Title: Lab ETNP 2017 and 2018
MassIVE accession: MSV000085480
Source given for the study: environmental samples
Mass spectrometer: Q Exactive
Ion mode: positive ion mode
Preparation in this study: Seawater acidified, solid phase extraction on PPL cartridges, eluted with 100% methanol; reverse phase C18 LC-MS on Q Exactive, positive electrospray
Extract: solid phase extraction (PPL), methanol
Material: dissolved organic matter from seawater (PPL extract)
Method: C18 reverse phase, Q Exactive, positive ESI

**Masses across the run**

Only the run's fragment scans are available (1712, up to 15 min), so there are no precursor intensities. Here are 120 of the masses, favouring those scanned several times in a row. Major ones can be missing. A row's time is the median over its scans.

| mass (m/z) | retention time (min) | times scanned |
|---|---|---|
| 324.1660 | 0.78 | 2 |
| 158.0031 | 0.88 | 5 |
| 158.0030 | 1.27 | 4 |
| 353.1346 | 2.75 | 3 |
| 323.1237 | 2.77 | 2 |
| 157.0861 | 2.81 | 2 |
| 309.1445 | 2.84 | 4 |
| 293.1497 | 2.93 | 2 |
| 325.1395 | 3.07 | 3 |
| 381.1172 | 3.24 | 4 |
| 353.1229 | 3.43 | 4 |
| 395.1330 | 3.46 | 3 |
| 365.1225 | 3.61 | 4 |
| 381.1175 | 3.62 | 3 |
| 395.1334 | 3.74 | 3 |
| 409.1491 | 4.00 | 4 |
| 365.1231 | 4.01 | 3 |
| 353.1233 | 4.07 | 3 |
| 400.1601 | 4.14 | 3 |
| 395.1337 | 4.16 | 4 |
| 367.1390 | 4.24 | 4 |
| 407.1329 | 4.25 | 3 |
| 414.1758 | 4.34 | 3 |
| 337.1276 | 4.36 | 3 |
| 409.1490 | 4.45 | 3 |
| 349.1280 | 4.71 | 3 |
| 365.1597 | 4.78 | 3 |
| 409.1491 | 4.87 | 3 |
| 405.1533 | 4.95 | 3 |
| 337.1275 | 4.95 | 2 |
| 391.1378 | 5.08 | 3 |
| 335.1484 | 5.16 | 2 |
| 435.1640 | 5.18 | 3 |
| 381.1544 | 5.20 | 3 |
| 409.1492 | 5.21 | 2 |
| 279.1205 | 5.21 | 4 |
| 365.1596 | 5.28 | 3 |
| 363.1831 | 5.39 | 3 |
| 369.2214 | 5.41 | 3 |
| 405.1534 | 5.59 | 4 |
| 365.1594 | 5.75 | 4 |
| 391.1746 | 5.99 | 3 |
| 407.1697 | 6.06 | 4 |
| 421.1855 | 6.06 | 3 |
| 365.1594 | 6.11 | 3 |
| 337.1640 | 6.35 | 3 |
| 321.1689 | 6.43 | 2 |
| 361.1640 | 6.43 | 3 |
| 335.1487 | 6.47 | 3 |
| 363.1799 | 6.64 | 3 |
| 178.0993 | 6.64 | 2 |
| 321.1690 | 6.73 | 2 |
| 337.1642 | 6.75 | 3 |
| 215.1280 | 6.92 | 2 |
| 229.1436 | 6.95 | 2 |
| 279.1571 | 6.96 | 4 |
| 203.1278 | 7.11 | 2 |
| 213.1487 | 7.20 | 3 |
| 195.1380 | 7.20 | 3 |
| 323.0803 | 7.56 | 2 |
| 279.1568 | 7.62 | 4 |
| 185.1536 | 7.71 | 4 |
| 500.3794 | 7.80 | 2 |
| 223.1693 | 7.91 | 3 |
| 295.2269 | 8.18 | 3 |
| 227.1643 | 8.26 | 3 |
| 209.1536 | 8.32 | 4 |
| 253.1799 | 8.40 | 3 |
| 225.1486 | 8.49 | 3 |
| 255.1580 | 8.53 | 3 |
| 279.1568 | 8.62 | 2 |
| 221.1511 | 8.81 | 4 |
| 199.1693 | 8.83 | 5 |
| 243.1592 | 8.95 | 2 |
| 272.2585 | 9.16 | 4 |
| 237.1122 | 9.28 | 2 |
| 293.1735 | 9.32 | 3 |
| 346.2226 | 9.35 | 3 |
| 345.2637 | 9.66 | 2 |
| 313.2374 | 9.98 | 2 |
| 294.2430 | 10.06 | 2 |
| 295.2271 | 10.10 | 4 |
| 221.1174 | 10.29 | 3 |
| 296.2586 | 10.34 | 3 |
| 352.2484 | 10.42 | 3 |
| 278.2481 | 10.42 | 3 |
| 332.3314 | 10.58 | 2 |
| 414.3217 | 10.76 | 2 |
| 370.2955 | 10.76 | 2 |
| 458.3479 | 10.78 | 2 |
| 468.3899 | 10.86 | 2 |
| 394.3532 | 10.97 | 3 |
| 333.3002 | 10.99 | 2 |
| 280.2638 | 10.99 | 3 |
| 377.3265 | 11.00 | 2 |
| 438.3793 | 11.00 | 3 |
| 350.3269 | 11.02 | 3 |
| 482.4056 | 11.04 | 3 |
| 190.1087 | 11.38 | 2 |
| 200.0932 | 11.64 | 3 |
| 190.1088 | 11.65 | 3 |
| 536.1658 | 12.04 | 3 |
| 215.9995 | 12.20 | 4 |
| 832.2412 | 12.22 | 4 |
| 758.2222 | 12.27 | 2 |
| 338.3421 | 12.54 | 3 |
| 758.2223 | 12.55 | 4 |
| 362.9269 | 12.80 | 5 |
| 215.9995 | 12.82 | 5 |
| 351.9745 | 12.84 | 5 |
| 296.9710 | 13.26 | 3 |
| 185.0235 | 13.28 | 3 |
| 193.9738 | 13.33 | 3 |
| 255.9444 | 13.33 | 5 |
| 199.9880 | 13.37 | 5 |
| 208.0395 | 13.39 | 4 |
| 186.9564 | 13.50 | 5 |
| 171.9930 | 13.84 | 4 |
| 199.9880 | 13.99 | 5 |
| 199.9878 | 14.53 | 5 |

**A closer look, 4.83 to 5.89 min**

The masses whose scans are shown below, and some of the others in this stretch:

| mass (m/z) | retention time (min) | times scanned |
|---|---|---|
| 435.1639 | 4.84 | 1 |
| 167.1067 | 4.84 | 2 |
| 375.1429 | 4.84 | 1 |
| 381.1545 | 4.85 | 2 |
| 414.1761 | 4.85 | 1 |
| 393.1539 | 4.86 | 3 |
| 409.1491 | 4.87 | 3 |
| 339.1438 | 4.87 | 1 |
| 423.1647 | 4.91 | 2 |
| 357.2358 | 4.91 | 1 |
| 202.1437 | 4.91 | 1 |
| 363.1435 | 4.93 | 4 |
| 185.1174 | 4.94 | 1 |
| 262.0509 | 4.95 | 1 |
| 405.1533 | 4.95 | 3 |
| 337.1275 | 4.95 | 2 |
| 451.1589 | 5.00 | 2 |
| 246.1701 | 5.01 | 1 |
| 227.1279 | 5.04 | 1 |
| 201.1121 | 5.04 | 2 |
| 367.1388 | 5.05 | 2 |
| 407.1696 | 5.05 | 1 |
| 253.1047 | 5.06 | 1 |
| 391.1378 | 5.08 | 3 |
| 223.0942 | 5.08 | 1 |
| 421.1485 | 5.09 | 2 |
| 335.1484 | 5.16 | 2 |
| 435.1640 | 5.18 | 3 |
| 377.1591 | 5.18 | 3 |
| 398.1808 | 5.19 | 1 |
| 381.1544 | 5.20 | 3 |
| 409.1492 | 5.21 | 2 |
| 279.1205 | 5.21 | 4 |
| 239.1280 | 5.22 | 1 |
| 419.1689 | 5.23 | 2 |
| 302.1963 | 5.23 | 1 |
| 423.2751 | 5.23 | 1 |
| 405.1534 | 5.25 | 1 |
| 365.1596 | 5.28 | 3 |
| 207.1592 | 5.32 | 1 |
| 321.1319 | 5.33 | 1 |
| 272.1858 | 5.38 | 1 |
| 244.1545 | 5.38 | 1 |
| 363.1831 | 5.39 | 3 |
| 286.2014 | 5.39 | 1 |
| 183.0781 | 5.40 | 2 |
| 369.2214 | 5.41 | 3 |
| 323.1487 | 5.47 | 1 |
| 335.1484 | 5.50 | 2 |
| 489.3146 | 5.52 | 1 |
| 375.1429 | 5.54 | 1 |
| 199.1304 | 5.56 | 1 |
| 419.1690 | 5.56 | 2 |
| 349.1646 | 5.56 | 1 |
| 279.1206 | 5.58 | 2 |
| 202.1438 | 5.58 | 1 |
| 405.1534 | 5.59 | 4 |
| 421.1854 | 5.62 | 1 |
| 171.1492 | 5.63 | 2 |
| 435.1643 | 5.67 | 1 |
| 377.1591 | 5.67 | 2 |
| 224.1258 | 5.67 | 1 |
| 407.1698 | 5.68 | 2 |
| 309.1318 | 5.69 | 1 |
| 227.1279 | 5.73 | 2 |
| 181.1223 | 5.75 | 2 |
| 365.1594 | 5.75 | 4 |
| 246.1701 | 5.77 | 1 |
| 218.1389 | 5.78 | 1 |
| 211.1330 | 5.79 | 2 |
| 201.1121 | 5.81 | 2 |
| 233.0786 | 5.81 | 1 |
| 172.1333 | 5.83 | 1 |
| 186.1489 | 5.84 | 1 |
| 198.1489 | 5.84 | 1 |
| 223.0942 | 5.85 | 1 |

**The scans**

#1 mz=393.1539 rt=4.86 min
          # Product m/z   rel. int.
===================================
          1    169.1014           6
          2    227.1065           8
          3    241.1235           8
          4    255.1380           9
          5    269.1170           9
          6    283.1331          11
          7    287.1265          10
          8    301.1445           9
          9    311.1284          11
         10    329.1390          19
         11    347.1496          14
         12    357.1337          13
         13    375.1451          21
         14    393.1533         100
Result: C20H25O8+; most likely C20H24O8 as [M+H]+. No structure assigned.
Peaks: 169.1014 C13H13+; 227.1065 C15H15O2+; 241.1235 C16H17O2+; 255.1380 C17H19O2+; 269.1170 C17H17O3+; 283.1331 C18H19O3+; 301.1445 C18H21O4+; 311.1284 C19H19O4+; 329.1390 C19H21O5+; 347.1496 C19H23O6+; 357.1337 C20H21O6+; 375.1451 C20H23O7+; 393.1533 C20H25O8+ (precursor)

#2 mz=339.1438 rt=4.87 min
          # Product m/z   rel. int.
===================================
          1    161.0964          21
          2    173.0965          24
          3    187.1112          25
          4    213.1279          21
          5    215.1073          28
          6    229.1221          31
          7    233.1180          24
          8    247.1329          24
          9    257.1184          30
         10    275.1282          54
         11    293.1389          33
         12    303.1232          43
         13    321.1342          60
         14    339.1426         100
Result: C17H23O7+; most likely C17H22O7 as [M+H]+. No structure assigned.
Peaks: 161.0964 C11H13O+; 173.0965 C12H13O+; 187.1112 C13H15O+; 213.1279 C15H17O+; 215.1073 C14H15O2+; 229.1221 C15H17O2+; 233.1180 C14H17O3+; 247.1329 C15H19O3+; 257.1184 C16H17O3+; 275.1282 C16H19O4+; 293.1389 C16H21O5+; 303.1232 C17H19O5+; 321.1342 C17H21O6+; 339.1426 C17H23O7+ (precursor)

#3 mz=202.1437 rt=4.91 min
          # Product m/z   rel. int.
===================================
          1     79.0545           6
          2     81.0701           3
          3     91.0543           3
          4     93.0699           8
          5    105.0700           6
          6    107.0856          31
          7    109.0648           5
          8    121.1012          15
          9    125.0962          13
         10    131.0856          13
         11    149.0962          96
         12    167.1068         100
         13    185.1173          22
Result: C10H20NO3+; most likely C10H16O3 as [M+NH4]+. No structure assigned. Likely class: Lactones.
Peaks: 79.0545 C6H7+; 93.0699 C7H9+; 105.0700 C8H9+; 107.0856 C8H11+; 109.0648 C7H9O+; 121.1012 C9H13+; 125.0962 C8H13O+; 131.0856 C10H11+; 149.0962 C10H13O+; 167.1068 C10H15O2+; 185.1173 C10H17O3+
Possible structures for C10H16O3 [M+NH4]+ (probability): CC(=O)CCCCC1CCC(=O)O1 (in silico): 0.17; CC(=O)CCC1CC(=O)OC1(C)C: 0.03; 6,6-dimethyl-5-(2-oxopropyl)oxan-2-one, CC(=O)CC1CCC(=O)OC1(C)C: 0.03; not listed: 0.77

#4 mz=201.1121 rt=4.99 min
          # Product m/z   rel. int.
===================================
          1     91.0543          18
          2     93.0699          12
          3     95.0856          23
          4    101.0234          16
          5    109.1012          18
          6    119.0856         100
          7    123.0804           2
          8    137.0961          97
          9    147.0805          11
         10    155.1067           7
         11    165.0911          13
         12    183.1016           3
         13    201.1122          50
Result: Composition C10H17O4+; not identified further.
Peaks: 91.0543 C7H7+; 93.0699 C7H9+; 95.0856 C7H11+; 101.0234 C4H5O3+; 109.1012 C8H13+; 119.0856 C9H11+; 137.0961 C9H13O+; 147.0805 C10H11O+; 155.1067 C9H15O2+; 165.0911 C10H13O2+; 201.1122 C10H17O4+ (precursor)

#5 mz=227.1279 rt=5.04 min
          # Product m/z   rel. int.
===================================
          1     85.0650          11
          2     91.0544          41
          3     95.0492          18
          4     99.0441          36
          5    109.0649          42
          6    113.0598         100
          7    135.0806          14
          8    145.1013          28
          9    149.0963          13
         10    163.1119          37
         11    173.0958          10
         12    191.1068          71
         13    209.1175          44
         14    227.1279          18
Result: Composition C12H19O4+; not identified further.
Peaks: 85.0650 C5H9O+; 91.0544 C7H7+; 95.0492 C6H7O+; 99.0441 C5H7O2+; 109.0649 C7H9O+; 113.0598 C6H9O2+; 135.0806 C9H11O+; 145.1013 C11H13+; 149.0963 C10H13O+; 163.1119 C11H15O+; 173.0958 C12H13O+; 191.1068 C12H15O2+; 209.1175 C12H17O3+; 227.1279 C12H19O4+ (precursor)

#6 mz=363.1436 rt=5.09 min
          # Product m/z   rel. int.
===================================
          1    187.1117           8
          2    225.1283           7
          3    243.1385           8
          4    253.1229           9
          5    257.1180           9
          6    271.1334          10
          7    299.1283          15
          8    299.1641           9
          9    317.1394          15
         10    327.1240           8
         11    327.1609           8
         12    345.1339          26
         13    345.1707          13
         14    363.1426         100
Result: Composition C19H23O7+; not identified further.
Peaks: 187.1117 C13H15O+; 225.1283 C16H17O+; 243.1385 C16H19O2+; 253.1229 C17H17O2+; 257.1180 C16H17O3+; 271.1334 C17H19O3+; 299.1283 C18H19O4+; 317.1394 C18H21O5+; 327.1240 C19H19O5+; 345.1339 C19H21O6+; 363.1426 C19H23O7+ (precursor)

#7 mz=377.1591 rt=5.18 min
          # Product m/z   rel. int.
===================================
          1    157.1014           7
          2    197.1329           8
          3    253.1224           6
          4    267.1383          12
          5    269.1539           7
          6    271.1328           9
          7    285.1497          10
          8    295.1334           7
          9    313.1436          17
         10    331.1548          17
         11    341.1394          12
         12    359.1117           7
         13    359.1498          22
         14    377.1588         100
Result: C20H25O7+; most likely C20H24O7 as [M+H]+. No structure assigned.
Peaks: 157.1014 C12H13+; 197.1329 C15H17+; 253.1224 C17H17O2+; 267.1383 C18H19O2+; 269.1539 C18H21O2+; 271.1328 C17H19O3+; 285.1497 C18H21O3+; 295.1334 C19H19O3+; 313.1436 C19H21O4+; 331.1548 C19H23O5+; 341.1394 C20H21O5+; 359.1498 C20H23O6+; 377.1588 C20H25O7+ (precursor)
Possible structures for C20H24O7 [M+H]+ (probability): Ailanthone, C=C1C(O)C2(O)OCC34C(CC5C(C)=CC(=O)C(O)C5(C)C23)OC(=O)CC14: 0.07; CC1C(=O)OC2CC34C5CC(C(C)(C)C)C36CC(=O)OC6OC4(C(=O)O5)C21: 0.05; Shinjudilactone, CC1=CC(=O)C(O)C2(C)C1CC1OC(=O)CC3C(C)C4(O)C(=O)OCC13C42: 0.05; not listed: 0.83

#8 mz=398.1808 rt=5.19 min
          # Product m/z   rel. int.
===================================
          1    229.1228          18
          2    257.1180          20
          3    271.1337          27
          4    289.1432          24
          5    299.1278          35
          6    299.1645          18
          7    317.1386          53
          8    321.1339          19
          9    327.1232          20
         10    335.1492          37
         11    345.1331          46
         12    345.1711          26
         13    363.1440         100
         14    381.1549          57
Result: C19H28NO8+; most likely C19H24O8 as [M+NH4]+. No structure assigned.
Peaks: 229.1228 C15H17O2+; 257.1180 C16H17O3+; 271.1337 C17H19O3+; 289.1432 C17H21O4+; 299.1278 C18H19O4+; 317.1386 C18H21O5+; 321.1339 C17H21O6+; 327.1232 C19H19O5+; 335.1492 C18H23O6+; 345.1331 C19H21O6+; 363.1440 C19H23O7+; 381.1549 C19H25O8+

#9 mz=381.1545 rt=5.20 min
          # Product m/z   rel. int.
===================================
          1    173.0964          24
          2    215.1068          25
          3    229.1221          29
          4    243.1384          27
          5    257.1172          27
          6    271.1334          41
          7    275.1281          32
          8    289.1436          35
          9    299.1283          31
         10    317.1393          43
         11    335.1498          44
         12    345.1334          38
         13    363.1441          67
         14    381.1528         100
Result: Elutes with scan 8, and the two masses fit one molecule, C19H24O8, as [M+NH4]+ there and [M+H]+ here. So this ion is probably C19H25O8+.
Peaks: 173.0964 C12H13O+; 215.1068 C14H15O2+; 229.1221 C15H17O2+; 243.1384 C16H19O2+; 257.1172 C16H17O3+; 271.1334 C17H19O3+; 275.1281 C16H19O4+; 289.1436 C17H21O4+; 299.1283 C18H19O4+; 317.1393 C18H21O5+; 335.1498 C18H23O6+; 345.1334 C19H21O6+; 363.1441 C19H23O7+; 381.1528 C19H25O8+ (precursor)

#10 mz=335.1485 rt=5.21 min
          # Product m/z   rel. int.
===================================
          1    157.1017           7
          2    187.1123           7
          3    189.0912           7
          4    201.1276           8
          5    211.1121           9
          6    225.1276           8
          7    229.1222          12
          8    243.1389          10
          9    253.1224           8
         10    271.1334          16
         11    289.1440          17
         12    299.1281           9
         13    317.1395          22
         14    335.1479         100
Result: Composition C18H23O6+; not identified further.
Peaks: 157.1017 C12H13+; 187.1123 C13H15O+; 189.0912 C12H13O2+; 201.1276 C14H17O+; 211.1121 C15H15O+; 225.1276 C16H17O+; 229.1222 C15H17O2+; 243.1389 C16H19O2+; 253.1224 C17H17O2+; 271.1334 C17H19O3+; 289.1440 C17H21O4+; 299.1281 C18H19O4+; 317.1395 C18H21O5+; 335.1479 C18H23O6+ (precursor)

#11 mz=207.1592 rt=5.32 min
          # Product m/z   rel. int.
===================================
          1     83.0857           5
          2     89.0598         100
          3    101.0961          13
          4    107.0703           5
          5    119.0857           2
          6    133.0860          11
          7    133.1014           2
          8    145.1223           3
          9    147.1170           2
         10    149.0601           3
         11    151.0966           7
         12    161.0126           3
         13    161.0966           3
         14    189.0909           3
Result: Triethylene glycol monobutyl ether, CCCCOCCOCCOCCO; C10H22O4, [M+H]+. No standard was run. Likely class: Organooxygen compounds.
Peaks: 83.0857 C6H11+; 89.0598 C4H9O2+ (*CCOCCO); 101.0961 C6H13O+ (*CCOCCCC); 107.0703 C4H11O3+ (*OCCOCCO); 133.0860 C6H13O3+ (*CCOCCOCCO); 151.0966 C6H15O4+ (*OCCOCCOCCO)
Possible structures for C10H22O4 [M+H]+ (probability): Triethylene glycol monobutyl ether, CCCCOCCOCCOCCO: 0.96; not listed: 0.04

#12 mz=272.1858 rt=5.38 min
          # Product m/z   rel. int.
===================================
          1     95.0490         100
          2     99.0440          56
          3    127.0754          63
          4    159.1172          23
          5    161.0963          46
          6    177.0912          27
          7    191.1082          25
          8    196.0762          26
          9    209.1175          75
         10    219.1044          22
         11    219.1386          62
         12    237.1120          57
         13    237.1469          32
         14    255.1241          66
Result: Composition C14H26NO4+; not identified further.
Peaks: 95.0490 C6H7O+; 99.0440 C5H7O2+; 127.0754 C7H11O2+; 159.1172 C12H15+; 161.0963 C11H13O+; 177.0912 C11H13O2+; 209.1175 C12H17O3+; 219.1386 C14H19O2+

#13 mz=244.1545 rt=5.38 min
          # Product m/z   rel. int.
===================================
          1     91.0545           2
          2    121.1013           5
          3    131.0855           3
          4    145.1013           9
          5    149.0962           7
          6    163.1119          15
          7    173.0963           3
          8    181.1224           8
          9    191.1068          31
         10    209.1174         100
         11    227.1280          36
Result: Composition C12H22NO4+; not identified further.
Peaks: 121.1013 C9H13+; 145.1013 C11H13+; 149.0962 C10H13O+; 163.1119 C11H15O+; 181.1224 C11H17O2+; 191.1068 C12H15O2+; 209.1174 C12H17O3+; 227.1280 C12H19O4+

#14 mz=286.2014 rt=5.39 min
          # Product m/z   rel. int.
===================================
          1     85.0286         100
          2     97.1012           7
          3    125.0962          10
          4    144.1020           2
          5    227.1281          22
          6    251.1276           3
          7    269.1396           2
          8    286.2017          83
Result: Composition C15H28NO4+; not identified further. Likely class: Fatty Acyls.
Peaks: 85.0286 C4H5O2+; 97.1012 C7H13+; 125.0962 C8H13O+; 227.1281 C12H19O4+; 286.2017 C15H28NO4+ (precursor)

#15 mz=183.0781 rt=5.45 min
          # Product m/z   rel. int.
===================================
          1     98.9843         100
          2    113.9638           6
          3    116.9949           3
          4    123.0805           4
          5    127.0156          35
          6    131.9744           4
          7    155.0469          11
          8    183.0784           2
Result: Triethyl phosphate, CCOP(=O)(OCC)OCC; C6H15O4P, [M+H]+. No standard was run. Likely class: Organic phosphoric acids and derivatives.
Peaks: 98.9843 H4O4P+; 127.0156 C2H8O4P+; 155.0469 C4H12O4P+; 183.0784 C6H16O4P+ (precursor)
Possible structures for C6H15O4P [M+H]+ (probability): Triethyl phosphate, CCOP(=O)(OCC)OCC: 0.98; not listed: 0.02

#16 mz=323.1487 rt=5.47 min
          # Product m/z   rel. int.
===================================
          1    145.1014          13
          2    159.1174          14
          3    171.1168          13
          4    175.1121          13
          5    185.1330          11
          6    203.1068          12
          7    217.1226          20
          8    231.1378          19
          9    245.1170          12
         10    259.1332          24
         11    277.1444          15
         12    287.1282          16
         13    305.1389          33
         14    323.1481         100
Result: C17H23O6+; most likely C17H22O6 as [M+H]+. No structure assigned.
Peaks: 145.1014 C11H13+; 159.1174 C12H15+; 171.1168 C13H15+; 175.1121 C12H15O+; 185.1330 C14H17+; 203.1068 C13H15O2+; 217.1226 C14H17O2+; 231.1378 C15H19O2+; 245.1170 C15H17O3+; 259.1332 C16H19O3+; 277.1444 C16H21O4+; 287.1282 C17H19O4+; 305.1389 C17H21O5+; 323.1481 C17H23O6+ (precursor)

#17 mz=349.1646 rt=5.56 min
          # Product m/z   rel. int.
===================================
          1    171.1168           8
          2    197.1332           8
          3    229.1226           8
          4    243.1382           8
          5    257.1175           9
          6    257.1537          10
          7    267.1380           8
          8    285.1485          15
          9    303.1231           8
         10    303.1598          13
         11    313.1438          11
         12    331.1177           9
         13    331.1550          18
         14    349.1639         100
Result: C19H25O6+; most likely C19H24O6 as [M+H]+. No structure assigned.
Peaks: 171.1168 C13H15+; 197.1332 C15H17+; 229.1226 C15H17O2+; 243.1382 C16H19O2+; 257.1175 C16H17O3+; 257.1537 C17H21O2+; 267.1380 C18H19O2+; 285.1485 C18H21O3+; 303.1231 C17H19O5+; 303.1598 C18H23O4+; 313.1438 C19H21O4+; 331.1550 C19H23O5+; 349.1639 C19H25O6+ (precursor)

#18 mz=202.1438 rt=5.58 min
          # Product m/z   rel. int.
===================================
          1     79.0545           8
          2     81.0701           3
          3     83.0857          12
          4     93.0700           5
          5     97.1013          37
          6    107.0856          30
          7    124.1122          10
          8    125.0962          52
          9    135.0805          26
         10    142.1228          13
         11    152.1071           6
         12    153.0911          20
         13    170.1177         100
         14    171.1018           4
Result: Composition C10H20NO3+; not identified further. Likely class: Fatty Acyls.
Peaks: 79.0545 C6H7+; 83.0857 C6H11+; 93.0700 C7H9+; 97.1013 C7H13+; 107.0856 C8H11+; 124.1122 C8H14N+; 125.0962 C8H13O+; 135.0805 C9H11O+; 142.1228 C8H16NO+; 152.1071 C9H14NO+; 153.0911 C9H13O2+; 170.1177 C9H16NO2+

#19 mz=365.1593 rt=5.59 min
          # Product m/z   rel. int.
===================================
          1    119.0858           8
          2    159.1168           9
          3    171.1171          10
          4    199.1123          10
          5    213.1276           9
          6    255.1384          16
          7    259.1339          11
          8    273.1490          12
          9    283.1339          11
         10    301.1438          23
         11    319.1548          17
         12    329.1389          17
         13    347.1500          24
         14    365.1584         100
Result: C19H25O7+; most likely C19H24O7 as [M+H]+. No structure assigned.
Peaks: 119.0858 C9H11+; 159.1168 C12H15+; 171.1171 C13H15+; 199.1123 C14H15O+; 213.1276 C15H17O+; 255.1384 C17H19O2+; 259.1339 C16H19O3+; 273.1490 C17H21O3+; 283.1339 C18H19O3+; 301.1438 C18H21O4+; 319.1548 C18H23O5+; 329.1389 C19H21O5+; 347.1500 C19H23O6+; 365.1584 C19H25O7+ (precursor)

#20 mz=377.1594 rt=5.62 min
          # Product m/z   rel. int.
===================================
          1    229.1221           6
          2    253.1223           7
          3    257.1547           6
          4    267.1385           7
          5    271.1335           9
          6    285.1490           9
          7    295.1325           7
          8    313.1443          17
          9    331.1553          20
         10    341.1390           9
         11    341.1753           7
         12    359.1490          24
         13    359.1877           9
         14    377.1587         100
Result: Composition C20H25O7+; not identified further.
Peaks: 229.1221 C15H17O2+; 253.1223 C17H17O2+; 257.1547 C17H21O2+; 267.1385 C18H19O2+; 271.1335 C17H19O3+; 285.1490 C18H21O3+; 295.1325 C19H19O3+; 313.1443 C19H21O4+; 331.1553 C19H23O5+; 341.1390 C20H21O5+; 359.1490 C20H23O6+; 377.1587 C20H25O7+ (precursor)

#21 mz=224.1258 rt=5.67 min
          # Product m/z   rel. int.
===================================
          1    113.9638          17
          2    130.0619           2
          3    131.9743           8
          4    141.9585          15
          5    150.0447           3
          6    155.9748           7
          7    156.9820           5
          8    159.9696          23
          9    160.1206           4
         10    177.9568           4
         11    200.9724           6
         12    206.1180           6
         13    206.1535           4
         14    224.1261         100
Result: Reads as inorganic or metal-containing ion.

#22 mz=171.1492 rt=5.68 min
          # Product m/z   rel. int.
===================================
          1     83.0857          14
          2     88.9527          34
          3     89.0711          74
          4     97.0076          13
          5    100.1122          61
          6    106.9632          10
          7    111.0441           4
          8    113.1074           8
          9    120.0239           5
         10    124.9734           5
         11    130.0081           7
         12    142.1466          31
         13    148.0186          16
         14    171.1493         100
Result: C9H19N2O+; most likely C9H18N2O as [M+H]+. No structure assigned.
Peaks: 83.0857 C6H11+; 89.0711 C3H9N2O+; 100.1122 C6H14N+; 113.1074 C6H13N2+; 171.1493 C9H19N2O+ (precursor)
Possible structures for C9H18N2O [M+H]+ (probability): 2-amino-N-cyclohexylpropanamide, CC(N)C(=O)NC1CCCCC1: 0.16; 1-Cyclohexyl-3-ethylurea, CCNC(=O)NC1CCCCC1: 0.04; not listed: 0.80

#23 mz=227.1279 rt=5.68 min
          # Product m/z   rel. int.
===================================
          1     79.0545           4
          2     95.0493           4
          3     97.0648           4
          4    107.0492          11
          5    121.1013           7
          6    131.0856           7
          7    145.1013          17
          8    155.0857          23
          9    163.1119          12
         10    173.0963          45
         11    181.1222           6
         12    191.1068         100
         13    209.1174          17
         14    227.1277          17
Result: Composition C12H19O4+; not identified further.
Peaks: 95.0493 C6H7O+; 107.0492 C7H7O+; 121.1013 C9H13+; 131.0856 C10H11+; 145.1013 C11H13+; 155.0857 C12H11+; 163.1119 C11H15O+; 173.0963 C12H13O+; 181.1222 C11H17O2+; 191.1068 C12H15O2+; 209.1174 C12H17O3+; 227.1277 C12H19O4+ (precursor)

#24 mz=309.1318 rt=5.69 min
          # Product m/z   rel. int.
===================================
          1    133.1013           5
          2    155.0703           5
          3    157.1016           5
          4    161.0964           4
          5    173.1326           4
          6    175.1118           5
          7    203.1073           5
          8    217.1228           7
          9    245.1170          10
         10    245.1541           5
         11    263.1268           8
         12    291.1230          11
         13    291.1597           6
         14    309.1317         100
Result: Mass differences fit CH2O2 to 263.1268, CH2O2 + H2O to 245.1170. Low-mass fragments fit 173.1326 C13H17+, 157.1016 C12H13+, 155.0703 C8H11O3+, 133.1013 C10H13+.

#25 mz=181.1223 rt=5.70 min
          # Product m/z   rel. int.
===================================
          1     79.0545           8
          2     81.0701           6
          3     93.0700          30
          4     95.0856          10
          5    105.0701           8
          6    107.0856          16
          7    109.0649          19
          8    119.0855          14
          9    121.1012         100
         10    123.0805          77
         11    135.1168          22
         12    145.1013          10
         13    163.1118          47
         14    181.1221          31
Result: Composition C11H17O2+; not identified further.
Peaks: 79.0545 C6H7+; 81.0701 C6H9+; 93.0700 C7H9+; 95.0856 C7H11+; 105.0701 C8H9+; 107.0856 C8H11+; 109.0649 C7H9O+; 119.0855 C9H11+; 121.1012 C9H13+; 123.0805 C8H11O+; 135.1168 C10H15+; 145.1013 C11H13+; 163.1118 C11H15O+; 181.1221 C11H17O2+ (precursor)

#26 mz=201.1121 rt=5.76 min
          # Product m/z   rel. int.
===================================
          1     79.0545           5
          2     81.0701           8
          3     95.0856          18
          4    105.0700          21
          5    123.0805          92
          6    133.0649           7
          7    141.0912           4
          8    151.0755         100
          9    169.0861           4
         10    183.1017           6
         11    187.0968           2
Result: Composition C10H17O4+; not identified further.
Peaks: 79.0545 C6H7+; 81.0701 C6H9+; 95.0856 C7H11+; 105.0700 C8H9+; 123.0805 C8H11O+; 133.0649 C9H9O+; 141.0912 C8H13O2+; 151.0755 C9H11O2+; 169.0861 C9H13O3+; 183.1017 C10H15O3+

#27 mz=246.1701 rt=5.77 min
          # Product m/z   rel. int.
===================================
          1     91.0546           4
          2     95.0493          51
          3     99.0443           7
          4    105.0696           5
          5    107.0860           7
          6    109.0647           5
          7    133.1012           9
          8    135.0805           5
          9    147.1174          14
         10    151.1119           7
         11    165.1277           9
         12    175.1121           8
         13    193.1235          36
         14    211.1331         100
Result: C12H24NO4+; most likely C12H20O4 as [M+NH4]+. No structure assigned.
Peaks: 91.0546 C7H7+; 95.0493 C6H7O+; 99.0443 C5H7O2+; 105.0696 C8H9+; 107.0860 C8H11+; 109.0647 C7H9O+; 133.1012 C10H13+; 135.0805 C9H11O+; 147.1174 C11H15+; 151.1119 C10H15O+; 165.1277 C11H17O+; 175.1121 C12H15O+; 193.1235 C12H17O2+; 211.1331 C12H19O3+

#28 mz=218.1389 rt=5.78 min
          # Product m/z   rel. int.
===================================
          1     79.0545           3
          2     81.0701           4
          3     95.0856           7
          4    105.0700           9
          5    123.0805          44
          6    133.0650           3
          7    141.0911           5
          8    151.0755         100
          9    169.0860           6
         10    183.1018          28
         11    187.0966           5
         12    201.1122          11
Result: Composition C10H20NO4+; not identified further.
Peaks: 95.0856 C7H11+; 105.0700 C8H9+; 123.0805 C8H11O+; 141.0911 C8H13O2+; 151.0755 C9H11O2+; 169.0860 C9H13O3+; 183.1018 C10H15O3+; 187.0966 C9H15O4+; 201.1122 C10H17O4+

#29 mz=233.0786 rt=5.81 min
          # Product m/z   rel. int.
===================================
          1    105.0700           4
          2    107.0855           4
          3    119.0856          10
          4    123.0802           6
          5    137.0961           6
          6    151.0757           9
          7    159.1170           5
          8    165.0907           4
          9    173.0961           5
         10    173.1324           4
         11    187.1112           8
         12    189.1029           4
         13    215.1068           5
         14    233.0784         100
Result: C11H14NaO4+; most likely C11H14O4 as [M+Na]+. No structure assigned.
Peaks: 105.0700 C8H9+; 107.0855 C8H11+; 119.0856 C9H11+; 123.0802 C8H11O+; 137.0961 C9H13O+; 151.0757 C9H11O2+; 165.0907 C10H13O2+; 233.0784 C11H14NaO4+ (precursor)

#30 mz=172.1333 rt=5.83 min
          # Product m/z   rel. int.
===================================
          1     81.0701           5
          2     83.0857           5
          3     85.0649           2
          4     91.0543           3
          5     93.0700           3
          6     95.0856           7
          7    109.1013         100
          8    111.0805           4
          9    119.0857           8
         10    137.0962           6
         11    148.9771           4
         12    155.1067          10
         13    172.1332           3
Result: C9H18NO2+; most likely C9H14O2 as [M+NH4]+. No structure assigned.
Peaks: 81.0701 C6H9+; 83.0857 C6H11+; 95.0856 C7H11+; 109.1013 C8H13+; 119.0857 C9H11+; 137.0962 C9H13O+; 155.1067 C9H15O2+; 172.1332 C9H18NO2+ (precursor)

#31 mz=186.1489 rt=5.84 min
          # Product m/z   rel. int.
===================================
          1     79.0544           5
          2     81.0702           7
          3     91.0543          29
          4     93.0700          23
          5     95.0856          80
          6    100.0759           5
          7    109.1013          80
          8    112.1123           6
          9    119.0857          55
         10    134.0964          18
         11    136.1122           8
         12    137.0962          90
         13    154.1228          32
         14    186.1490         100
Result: Composition C10H20NO2+; not identified further.
Peaks: 79.0544 C6H7+; 81.0702 C6H9+; 91.0543 C7H7+; 93.0700 C7H9+; 95.0856 C7H11+; 100.0759 C5H10NO+; 109.1013 C8H13+; 112.1123 C7H14N+; 119.0857 C9H11+; 134.0964 C9H12N+; 136.1122 C9H14N+; 137.0962 C9H13O+; 154.1228 C9H16NO+; 186.1490 C10H20NO2+ (precursor)

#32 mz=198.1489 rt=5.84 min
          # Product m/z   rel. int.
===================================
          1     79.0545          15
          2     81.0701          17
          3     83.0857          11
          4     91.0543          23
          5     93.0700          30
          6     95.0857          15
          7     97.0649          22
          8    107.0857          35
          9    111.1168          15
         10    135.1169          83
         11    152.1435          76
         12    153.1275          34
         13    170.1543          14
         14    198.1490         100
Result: Composition C11H20NO2+; not identified further.
Peaks: 79.0545 C6H7+; 81.0701 C6H9+; 83.0857 C6H11+; 91.0543 C7H7+; 93.0700 C7H9+; 95.0857 C7H11+; 97.0649 C6H9O+; 107.0857 C8H11+; 111.1168 C8H15+; 135.1169 C10H15+; 152.1435 C10H18N+; 153.1275 C10H17O+; 170.1543 C10H20NO+; 198.1490 C11H20NO2+ (precursor)

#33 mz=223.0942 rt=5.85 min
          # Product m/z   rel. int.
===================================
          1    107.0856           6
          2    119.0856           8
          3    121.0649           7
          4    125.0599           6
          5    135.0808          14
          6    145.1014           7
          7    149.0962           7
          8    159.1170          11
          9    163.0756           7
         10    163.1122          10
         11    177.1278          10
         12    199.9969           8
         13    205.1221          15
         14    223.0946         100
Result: C10H16NaO4+; most likely C10H16O4 as [M+Na]+. No structure assigned.
Peaks: 107.0856 C8H11+; 119.0856 C9H11+; 121.0649 C8H9O+; 125.0599 C7H9O2+; 135.0808 C9H11O+; 149.0962 C10H13O+; 163.0756 C10H11O2+; 223.0946 C10H16NaO4+ (precursor)

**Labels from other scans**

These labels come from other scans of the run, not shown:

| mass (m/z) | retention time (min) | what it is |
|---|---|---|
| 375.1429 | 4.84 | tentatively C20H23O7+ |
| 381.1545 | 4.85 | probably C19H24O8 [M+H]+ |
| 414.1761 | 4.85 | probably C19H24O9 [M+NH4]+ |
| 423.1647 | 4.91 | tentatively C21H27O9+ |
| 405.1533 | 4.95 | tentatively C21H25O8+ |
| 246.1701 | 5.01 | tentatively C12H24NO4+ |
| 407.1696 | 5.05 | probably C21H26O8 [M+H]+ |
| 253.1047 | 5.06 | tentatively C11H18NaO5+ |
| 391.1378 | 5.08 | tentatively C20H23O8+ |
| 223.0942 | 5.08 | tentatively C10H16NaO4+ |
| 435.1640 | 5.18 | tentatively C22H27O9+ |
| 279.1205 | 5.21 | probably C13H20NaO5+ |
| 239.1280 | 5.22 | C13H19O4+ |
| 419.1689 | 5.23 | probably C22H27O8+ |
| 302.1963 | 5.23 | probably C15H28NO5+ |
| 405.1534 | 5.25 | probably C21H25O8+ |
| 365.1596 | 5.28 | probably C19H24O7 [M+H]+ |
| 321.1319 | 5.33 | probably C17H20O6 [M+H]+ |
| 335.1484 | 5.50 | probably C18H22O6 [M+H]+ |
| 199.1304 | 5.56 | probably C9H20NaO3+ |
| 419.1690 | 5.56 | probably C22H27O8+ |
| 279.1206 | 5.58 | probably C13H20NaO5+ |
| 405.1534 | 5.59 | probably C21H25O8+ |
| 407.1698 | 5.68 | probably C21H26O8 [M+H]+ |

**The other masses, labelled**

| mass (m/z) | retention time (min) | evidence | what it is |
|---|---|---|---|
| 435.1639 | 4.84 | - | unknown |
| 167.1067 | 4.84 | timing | probably [M+H-H2O]+ of the molecule that gives 202.1437 (C10H16O3) |
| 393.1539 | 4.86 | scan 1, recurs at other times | probably C20H24O8 [M+H]+ (perhaps background, or a peak's tail) |
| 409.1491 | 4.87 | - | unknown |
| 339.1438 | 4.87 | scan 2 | probably C17H22O7 [M+H]+ |
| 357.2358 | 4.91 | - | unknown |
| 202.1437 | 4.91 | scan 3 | probably C10H16O3 [M+NH4]+ |
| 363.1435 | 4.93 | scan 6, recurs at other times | C19H23O7+ (perhaps background, or a peak's tail) |
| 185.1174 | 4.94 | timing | probably [M+H]+ of the molecule that gives 202.1437 (C10H16O3) |
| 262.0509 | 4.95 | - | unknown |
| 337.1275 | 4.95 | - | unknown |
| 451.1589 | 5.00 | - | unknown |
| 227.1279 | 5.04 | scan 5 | C12H19O4+ |
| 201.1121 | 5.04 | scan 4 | C10H17O4+ |
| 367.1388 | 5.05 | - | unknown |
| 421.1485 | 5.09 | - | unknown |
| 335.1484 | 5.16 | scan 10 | C18H23O6+ |
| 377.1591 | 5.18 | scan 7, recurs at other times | probably C20H24O7 [M+H]+ (perhaps background, or a peak's tail) |
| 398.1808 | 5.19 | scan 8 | probably C19H24O8 [M+NH4]+ |
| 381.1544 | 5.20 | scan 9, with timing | probably [M+H]+ of the molecule that gives 398.1808 (C19H24O8) |
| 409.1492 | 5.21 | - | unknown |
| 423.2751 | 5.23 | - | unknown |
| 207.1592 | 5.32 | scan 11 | Triethylene glycol monobutyl ether, C10H22O4 [M+H]+, usually a lab contaminant |
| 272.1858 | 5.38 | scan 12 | C14H26NO4+ |
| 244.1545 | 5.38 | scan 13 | C12H22NO4+ |
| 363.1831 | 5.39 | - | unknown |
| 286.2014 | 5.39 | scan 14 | C15H28NO4+ |
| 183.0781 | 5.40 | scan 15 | Triethyl phosphate, C6H15O4P [M+H]+, usually a lab contaminant |
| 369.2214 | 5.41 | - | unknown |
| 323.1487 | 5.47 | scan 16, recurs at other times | probably C17H22O6 [M+H]+ (perhaps background, or a peak's tail) |
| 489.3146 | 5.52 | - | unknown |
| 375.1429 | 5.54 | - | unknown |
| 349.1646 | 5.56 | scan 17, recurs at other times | probably C19H24O6 [M+H]+ (perhaps background, or a peak's tail) |
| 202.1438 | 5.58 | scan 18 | C10H20NO3+ |
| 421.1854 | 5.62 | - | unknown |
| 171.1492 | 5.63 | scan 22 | probably C9H18N2O [M+H]+ |
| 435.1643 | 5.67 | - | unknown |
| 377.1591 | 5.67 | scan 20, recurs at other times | C20H25O7+ (perhaps background, or a peak's tail) |
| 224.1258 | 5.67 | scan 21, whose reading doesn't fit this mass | unknown |
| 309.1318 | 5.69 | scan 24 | unknown |
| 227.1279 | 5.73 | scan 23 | C12H19O4+ |
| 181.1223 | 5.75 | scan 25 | C11H17O2+ |
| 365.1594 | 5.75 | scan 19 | probably C19H24O7 [M+H]+ |
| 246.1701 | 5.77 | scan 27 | probably C12H20O4 [M+NH4]+ |
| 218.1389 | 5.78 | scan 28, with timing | probably [M+NH4]+ of the molecule that gives 223.0942 (C10H16O4) |
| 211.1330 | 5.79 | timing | probably [M+H-H2O]+ of the molecule that gives 246.1701 (C12H20O4) |
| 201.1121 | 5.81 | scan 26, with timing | probably [M+H]+ of the molecule that gives 223.0942 (C10H16O4) |
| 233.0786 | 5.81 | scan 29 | probably C11H14O4 [M+Na]+ |
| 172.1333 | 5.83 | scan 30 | probably C9H14O2 [M+NH4]+ |
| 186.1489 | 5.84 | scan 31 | C10H20NO2+ |
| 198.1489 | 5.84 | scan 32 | C11H20NO2+ |
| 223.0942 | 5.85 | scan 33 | probably C10H16O4 [M+Na]+ |

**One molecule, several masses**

- At 4.91 min, 3 masses probably come from one molecule, C10H16O3: 202.1437 [M+NH4]+, 185.1174 [M+H]+ and 167.1067 [M+H-H2O]+.
- At 5.19 min, 2 masses probably come from one molecule, C19H24O8: 398.1808 [M+NH4]+ and 381.1544 [M+H]+.
- At 5.77 min, 2 masses probably come from one molecule, C12H20O4: 246.1701 [M+NH4]+ and 211.1330 [M+H-H2O]+.
- At 5.85 min, 3 masses probably come from one molecule, C10H16O4: 223.0942 [M+Na]+, 201.1121 [M+H]+ and 218.1389 [M+NH4]+.